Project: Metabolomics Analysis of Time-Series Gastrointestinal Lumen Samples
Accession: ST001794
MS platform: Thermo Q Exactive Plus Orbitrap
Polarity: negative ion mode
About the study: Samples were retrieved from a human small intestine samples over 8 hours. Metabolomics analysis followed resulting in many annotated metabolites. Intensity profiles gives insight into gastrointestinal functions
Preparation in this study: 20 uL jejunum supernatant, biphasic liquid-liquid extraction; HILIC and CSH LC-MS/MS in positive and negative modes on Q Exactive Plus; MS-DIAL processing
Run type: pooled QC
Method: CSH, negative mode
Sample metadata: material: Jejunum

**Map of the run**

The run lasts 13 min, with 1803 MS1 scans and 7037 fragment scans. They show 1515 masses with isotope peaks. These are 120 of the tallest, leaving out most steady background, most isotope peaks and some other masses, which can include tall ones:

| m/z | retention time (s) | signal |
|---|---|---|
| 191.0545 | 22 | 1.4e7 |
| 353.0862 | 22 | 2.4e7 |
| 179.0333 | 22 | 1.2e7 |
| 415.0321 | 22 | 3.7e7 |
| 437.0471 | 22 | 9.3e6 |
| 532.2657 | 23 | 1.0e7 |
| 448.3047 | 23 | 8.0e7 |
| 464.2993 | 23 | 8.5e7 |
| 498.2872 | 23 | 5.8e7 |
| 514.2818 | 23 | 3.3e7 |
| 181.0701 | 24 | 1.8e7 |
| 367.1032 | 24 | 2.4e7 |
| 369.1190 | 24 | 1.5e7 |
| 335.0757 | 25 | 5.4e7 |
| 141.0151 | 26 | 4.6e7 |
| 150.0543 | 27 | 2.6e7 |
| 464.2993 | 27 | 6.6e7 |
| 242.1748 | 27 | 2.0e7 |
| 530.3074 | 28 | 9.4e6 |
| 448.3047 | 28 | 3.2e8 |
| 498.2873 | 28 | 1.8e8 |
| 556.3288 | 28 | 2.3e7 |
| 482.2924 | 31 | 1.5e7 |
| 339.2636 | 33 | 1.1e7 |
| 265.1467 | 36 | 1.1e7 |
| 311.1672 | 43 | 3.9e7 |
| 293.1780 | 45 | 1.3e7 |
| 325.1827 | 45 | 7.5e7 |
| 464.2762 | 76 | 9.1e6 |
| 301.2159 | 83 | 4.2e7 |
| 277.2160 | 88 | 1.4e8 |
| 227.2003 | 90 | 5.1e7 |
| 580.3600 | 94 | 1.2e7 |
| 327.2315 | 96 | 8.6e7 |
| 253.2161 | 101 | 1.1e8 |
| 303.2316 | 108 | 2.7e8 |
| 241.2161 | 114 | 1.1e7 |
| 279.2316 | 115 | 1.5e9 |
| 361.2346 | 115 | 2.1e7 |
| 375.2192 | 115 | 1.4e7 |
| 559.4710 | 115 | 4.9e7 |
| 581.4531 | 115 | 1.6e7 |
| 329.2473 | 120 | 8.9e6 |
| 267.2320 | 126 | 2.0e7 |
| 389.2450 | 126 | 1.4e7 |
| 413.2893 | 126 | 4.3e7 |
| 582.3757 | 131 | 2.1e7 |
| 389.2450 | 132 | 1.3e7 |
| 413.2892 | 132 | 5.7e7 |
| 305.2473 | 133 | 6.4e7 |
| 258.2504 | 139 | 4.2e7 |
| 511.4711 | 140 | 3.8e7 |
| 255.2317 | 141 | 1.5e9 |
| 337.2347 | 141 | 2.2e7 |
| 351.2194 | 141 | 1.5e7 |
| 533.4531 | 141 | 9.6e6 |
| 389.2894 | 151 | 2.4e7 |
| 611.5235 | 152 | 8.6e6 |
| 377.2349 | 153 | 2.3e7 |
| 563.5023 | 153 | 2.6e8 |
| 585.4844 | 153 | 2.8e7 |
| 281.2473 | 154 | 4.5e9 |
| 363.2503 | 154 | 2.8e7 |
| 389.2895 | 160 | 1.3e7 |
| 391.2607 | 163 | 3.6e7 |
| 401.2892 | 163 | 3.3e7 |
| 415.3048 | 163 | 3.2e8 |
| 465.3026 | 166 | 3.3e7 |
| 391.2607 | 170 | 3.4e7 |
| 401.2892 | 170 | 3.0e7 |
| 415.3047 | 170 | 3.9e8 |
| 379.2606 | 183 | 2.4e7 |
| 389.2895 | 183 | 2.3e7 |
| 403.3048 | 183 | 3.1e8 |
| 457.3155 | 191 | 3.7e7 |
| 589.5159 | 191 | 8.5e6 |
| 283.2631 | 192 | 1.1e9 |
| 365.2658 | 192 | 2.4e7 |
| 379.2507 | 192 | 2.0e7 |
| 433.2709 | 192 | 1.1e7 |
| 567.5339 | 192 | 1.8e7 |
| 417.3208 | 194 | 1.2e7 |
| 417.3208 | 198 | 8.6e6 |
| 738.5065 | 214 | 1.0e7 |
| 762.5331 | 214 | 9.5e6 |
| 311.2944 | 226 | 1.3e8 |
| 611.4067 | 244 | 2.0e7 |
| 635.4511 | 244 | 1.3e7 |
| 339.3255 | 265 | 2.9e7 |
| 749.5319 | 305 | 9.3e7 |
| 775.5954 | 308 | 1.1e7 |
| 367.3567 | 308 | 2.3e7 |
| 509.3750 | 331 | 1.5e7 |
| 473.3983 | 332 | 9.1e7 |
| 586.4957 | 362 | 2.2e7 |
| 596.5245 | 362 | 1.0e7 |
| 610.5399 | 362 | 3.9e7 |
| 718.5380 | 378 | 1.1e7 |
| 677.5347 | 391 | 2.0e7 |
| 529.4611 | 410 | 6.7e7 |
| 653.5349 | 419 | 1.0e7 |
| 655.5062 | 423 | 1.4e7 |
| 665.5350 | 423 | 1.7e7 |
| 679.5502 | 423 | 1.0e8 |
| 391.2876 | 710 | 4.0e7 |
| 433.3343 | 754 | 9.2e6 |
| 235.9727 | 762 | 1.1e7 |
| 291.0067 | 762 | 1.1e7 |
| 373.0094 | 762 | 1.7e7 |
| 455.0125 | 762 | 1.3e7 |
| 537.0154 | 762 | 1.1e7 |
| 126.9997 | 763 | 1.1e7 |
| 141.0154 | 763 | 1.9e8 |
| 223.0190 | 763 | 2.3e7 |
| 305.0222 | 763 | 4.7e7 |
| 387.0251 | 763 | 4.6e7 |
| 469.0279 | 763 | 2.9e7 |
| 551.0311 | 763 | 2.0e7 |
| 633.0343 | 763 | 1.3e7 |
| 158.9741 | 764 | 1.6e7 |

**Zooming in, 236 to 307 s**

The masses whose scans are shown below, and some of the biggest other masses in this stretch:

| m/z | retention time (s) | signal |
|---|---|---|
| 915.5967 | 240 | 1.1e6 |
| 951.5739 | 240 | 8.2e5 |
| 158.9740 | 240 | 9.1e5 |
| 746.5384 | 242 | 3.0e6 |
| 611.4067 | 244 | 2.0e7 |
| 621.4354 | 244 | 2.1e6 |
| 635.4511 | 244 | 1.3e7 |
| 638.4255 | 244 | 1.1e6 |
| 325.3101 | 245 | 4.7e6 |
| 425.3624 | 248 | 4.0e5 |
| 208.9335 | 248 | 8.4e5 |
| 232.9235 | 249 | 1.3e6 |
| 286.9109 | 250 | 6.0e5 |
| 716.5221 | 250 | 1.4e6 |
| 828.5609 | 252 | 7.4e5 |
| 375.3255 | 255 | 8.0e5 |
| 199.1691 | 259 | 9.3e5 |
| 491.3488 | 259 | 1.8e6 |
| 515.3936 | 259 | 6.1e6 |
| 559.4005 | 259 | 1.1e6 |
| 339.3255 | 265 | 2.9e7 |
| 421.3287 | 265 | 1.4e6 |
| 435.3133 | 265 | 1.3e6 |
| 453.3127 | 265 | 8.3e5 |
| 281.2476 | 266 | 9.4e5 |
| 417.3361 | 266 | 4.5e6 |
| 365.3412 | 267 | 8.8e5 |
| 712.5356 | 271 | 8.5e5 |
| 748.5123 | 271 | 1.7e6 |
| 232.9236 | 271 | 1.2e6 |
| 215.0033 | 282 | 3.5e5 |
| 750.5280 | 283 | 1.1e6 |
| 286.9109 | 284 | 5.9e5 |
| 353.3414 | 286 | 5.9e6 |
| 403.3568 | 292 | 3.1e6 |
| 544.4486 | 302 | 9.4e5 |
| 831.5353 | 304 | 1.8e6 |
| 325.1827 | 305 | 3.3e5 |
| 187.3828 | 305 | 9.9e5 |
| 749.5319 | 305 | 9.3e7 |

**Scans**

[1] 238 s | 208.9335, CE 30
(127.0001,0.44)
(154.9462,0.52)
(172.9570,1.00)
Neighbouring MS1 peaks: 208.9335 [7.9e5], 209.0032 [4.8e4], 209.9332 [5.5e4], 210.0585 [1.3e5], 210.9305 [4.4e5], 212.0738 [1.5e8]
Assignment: Best ion formula, uncertain: C7H4Cl3O-. A better scan would help confirm this.

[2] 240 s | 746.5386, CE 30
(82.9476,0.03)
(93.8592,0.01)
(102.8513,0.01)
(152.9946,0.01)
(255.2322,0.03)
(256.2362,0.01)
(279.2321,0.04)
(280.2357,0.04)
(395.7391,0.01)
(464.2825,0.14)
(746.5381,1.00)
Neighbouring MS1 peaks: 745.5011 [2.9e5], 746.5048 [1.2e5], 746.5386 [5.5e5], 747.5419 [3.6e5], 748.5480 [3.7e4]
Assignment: Likely CCCCCCCCC=CCCCCCCCC(=O)OC1CCC2(C)C(CCC3C2CCC2(C)C(C(C)CCC(=O)NCCS(=O)(=O)O)CCC32)C1 or a close isomer (C44H77NO6S, [M-H]-). Confidence 0.72.
Fragment ions:
- m/z 255.2322 C16H31O2-
- m/z 279.2321 C18H31O2-
- m/z 464.2825 C26H42NO4S-
- m/z 746.5381 C44H76NO6S- precursor

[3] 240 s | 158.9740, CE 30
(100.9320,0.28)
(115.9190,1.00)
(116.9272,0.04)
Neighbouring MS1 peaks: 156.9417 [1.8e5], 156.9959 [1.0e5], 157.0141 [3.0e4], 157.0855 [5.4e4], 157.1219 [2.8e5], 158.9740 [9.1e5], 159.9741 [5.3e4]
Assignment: Reads as inorganic or metal-containing ion. Confidence 0.80.

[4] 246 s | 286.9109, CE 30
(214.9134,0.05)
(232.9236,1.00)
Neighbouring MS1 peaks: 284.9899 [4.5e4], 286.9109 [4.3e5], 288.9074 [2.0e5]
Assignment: Reads as inorganic or metal-containing ion. A better scan would help confirm this. Confidence 0.78.

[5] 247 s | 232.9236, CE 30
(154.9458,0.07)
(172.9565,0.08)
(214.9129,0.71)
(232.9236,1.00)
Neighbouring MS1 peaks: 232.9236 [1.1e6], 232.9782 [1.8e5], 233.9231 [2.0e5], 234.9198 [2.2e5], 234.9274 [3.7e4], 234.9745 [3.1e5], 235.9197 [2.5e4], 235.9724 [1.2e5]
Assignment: Reads as inorganic or metal-containing ion. Confidence 0.80.

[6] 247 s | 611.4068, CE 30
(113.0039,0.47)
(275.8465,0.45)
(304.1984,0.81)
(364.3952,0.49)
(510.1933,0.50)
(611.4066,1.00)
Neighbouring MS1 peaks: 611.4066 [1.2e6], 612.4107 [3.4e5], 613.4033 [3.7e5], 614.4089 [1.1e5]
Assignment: Best ion formula, uncertain: C35H60ClO6-. This ion alone may not settle the call.

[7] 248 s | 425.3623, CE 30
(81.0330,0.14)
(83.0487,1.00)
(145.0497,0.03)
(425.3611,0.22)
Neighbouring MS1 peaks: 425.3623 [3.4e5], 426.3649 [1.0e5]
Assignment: C26H49O4-; most likely C26H50O4 as [M-H]-. No structure assigned. Much of the strong signal is not assigned to this ion.

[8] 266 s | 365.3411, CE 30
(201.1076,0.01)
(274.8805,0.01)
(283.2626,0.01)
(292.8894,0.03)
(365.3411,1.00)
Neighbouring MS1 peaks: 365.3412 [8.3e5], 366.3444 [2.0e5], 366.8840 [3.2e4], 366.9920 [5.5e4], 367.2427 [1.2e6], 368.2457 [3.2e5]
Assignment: The ion is C24H45O2-.

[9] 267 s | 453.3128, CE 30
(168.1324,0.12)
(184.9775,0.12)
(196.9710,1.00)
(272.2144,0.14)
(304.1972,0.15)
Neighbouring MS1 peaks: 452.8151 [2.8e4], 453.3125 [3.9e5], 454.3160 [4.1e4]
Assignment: The ion is C27H46ClO3-. This ion alone may not settle the call. Much of the strong signal is not assigned to this ion.

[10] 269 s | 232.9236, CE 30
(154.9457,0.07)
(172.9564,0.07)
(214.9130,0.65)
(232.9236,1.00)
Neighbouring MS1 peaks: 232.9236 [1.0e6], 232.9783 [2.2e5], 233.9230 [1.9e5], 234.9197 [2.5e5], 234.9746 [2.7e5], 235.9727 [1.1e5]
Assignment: Reads as inorganic or metal-containing ion. Confidence 0.80.

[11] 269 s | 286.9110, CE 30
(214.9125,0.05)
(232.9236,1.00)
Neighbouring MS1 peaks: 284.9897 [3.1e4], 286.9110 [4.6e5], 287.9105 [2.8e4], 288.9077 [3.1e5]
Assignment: Reads as inorganic or metal-containing ion. A better scan would help confirm this. Confidence 0.78.

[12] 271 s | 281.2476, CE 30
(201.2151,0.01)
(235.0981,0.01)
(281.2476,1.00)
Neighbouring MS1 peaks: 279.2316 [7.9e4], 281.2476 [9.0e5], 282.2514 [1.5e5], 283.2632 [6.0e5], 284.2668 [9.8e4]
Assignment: Best ion formula, uncertain: C18H33O2-. A better scan would help confirm this.

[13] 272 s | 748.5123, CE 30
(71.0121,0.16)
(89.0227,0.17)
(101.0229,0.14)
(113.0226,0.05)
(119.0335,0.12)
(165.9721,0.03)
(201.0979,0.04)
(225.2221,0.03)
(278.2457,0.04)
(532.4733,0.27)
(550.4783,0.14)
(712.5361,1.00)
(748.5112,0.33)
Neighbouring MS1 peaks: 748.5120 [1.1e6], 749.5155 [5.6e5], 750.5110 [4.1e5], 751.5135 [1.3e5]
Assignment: Probably HexCer 34:2;O3, C40H75NO9, as [M+Cl]-. A better scan would help confirm this. Confidence 0.82.
Fragment ions:
- m/z 119.0335 C4H7O4-
- m/z 532.4733 C36H65Cl-•
- m/z 712.5361 C40H74NO9- (loss of HCl)
- m/z 748.5112 C40H75ClNO9- precursor

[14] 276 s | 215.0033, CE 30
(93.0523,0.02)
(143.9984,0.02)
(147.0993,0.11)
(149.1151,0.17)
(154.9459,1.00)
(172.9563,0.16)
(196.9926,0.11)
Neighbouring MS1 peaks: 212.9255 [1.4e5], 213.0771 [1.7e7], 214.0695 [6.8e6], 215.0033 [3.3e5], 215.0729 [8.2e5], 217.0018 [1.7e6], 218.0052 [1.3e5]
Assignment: Formula candidates: C10H9Cl2O- 0.71. If right, neutral C10H10Cl2O, [M-H]-. Under C10H9Cl2O-: peaks explained: 196.9926 C10H7Cl2-, 172.9563 C7H3Cl2O-. The spectrum may be mixed.

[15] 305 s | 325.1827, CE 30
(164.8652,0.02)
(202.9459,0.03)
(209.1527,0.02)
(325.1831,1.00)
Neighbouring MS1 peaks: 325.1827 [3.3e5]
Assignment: Best ion formula, uncertain: C18H29O3S-.

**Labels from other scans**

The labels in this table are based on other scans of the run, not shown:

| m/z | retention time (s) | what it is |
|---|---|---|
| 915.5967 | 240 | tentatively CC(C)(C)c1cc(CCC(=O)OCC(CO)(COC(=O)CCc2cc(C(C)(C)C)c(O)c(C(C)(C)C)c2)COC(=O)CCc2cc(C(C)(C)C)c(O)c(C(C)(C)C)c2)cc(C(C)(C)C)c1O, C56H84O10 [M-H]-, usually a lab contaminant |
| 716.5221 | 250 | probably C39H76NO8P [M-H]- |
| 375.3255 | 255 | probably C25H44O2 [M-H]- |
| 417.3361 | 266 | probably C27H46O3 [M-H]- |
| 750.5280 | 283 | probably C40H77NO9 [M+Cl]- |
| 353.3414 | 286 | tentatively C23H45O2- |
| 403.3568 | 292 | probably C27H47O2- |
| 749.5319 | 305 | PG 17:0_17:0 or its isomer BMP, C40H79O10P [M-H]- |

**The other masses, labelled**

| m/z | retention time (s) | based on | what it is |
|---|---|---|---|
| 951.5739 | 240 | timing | probably [M+Cl]- of the molecule that gives 915.5967 (C56H84O10), usually a lab contaminant |
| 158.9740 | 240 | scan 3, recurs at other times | probably an inorganic or metal-containing ion (perhaps background, or a peak's tail) |
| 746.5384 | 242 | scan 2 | likely CCCCCCCCC=CCCCCCCCC(=O)OC1CCC2(C)C(CCC3C2CCC2(C)C(C(C)CCC(=O)NCCS(=O)(=O)O)CCC32)C1 or an isomer, C44H77NO6S [M-H]- |
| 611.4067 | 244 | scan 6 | tentatively C35H60ClO6-, which with 621.4354, 635.4511 and 638.4255 fits [M+Cl]- of C35H60O6 |
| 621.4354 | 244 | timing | probably [M+HCOO]- of the molecule that gives 611.4067 (tentatively C35H60O6) |
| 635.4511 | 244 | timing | probably [M+CH3COO]- of the molecule that gives 611.4067 (tentatively C35H60O6) |
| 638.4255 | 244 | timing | probably [M+NO3]- of the molecule that gives 611.4067 (tentatively C35H60O6) |
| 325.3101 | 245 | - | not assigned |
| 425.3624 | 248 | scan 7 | probably C26H50O4 [M-H]- (the spectrum may be mixed) |
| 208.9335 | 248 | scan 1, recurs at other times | tentatively C7H4Cl3O- (perhaps background, or a peak's tail) |
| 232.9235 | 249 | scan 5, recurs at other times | probably an inorganic or metal-containing ion (perhaps background, or a peak's tail) |
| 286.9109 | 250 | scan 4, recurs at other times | probably an inorganic or metal-containing ion (perhaps background, or a peak's tail) |
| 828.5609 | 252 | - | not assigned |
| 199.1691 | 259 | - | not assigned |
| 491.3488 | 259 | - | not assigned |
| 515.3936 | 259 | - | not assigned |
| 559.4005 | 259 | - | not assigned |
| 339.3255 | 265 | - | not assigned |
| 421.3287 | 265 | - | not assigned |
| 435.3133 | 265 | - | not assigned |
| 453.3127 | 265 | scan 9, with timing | probably [M+Cl]- of the molecule that gives 417.3361 (C27H46O3) |
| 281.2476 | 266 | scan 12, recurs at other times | tentatively C18H33O2- (perhaps background, or a peak's tail) |
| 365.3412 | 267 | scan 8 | probably C24H45O2- |
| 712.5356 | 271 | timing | probably [M-H]- of the molecule that gives 748.5123 (likely HexCer 34:2;O3) |
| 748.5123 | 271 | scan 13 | likely HexCer 34:2;O3, C40H75NO9 [M+Cl]- |
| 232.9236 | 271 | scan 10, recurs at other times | probably an inorganic or metal-containing ion (perhaps background, or a peak's tail) |
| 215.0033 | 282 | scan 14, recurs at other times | not assigned (perhaps background, or a peak's tail) |
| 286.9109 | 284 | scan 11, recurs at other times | probably an inorganic or metal-containing ion (perhaps background, or a peak's tail) |
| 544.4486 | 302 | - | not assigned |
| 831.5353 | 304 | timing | probably [M-H+CH3COONa]- of the molecule that gives 749.5319 (PG 17:0_17:0 or its isomer BMP) |
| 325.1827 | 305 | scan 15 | tentatively C18H29O3S- |
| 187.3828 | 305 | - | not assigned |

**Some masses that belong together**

- At 240 s, 2 masses probably come from one molecule, tentatively CC(C)(C)c1cc(CCC(=O)OCC(CO)(COC(=O)CCc2cc(C(C)(C)C)c(O)c(C(C)(C)C)c2)COC(=O)CCc2cc(C(C)(C)C)c(O)c(C(C)(C)C)c2)cc(C(C)(C)C)c1O (C56H84O10), usually a lab contaminant: 915.5967 [M-H]- and 951.5739 [M+Cl]-.
- At 244 s, 4 masses probably come from one molecule, C35H60O6: 611.4067 [M+Cl]-, 621.4354 [M+HCOO]-, 635.4511 [M+CH3COO]- and 638.4255 [M+NO3]-.
- At 266 s, 2 masses probably come from one molecule, C27H46O3: 417.3361 [M-H]- and 453.3127 [M+Cl]-.
- At 271 s, 2 masses probably come from one molecule, likely HexCer 34:2;O3 (C40H75NO9): 748.5123 [M+Cl]- and 712.5356 [M-H]-.
- At 305 s, 2 masses probably come from one molecule, PG 17:0_17:0 or its isomer BMP (C40H79O10P): 749.5319 [M-H]- and 831.5353 [M-H+CH3COONa]-.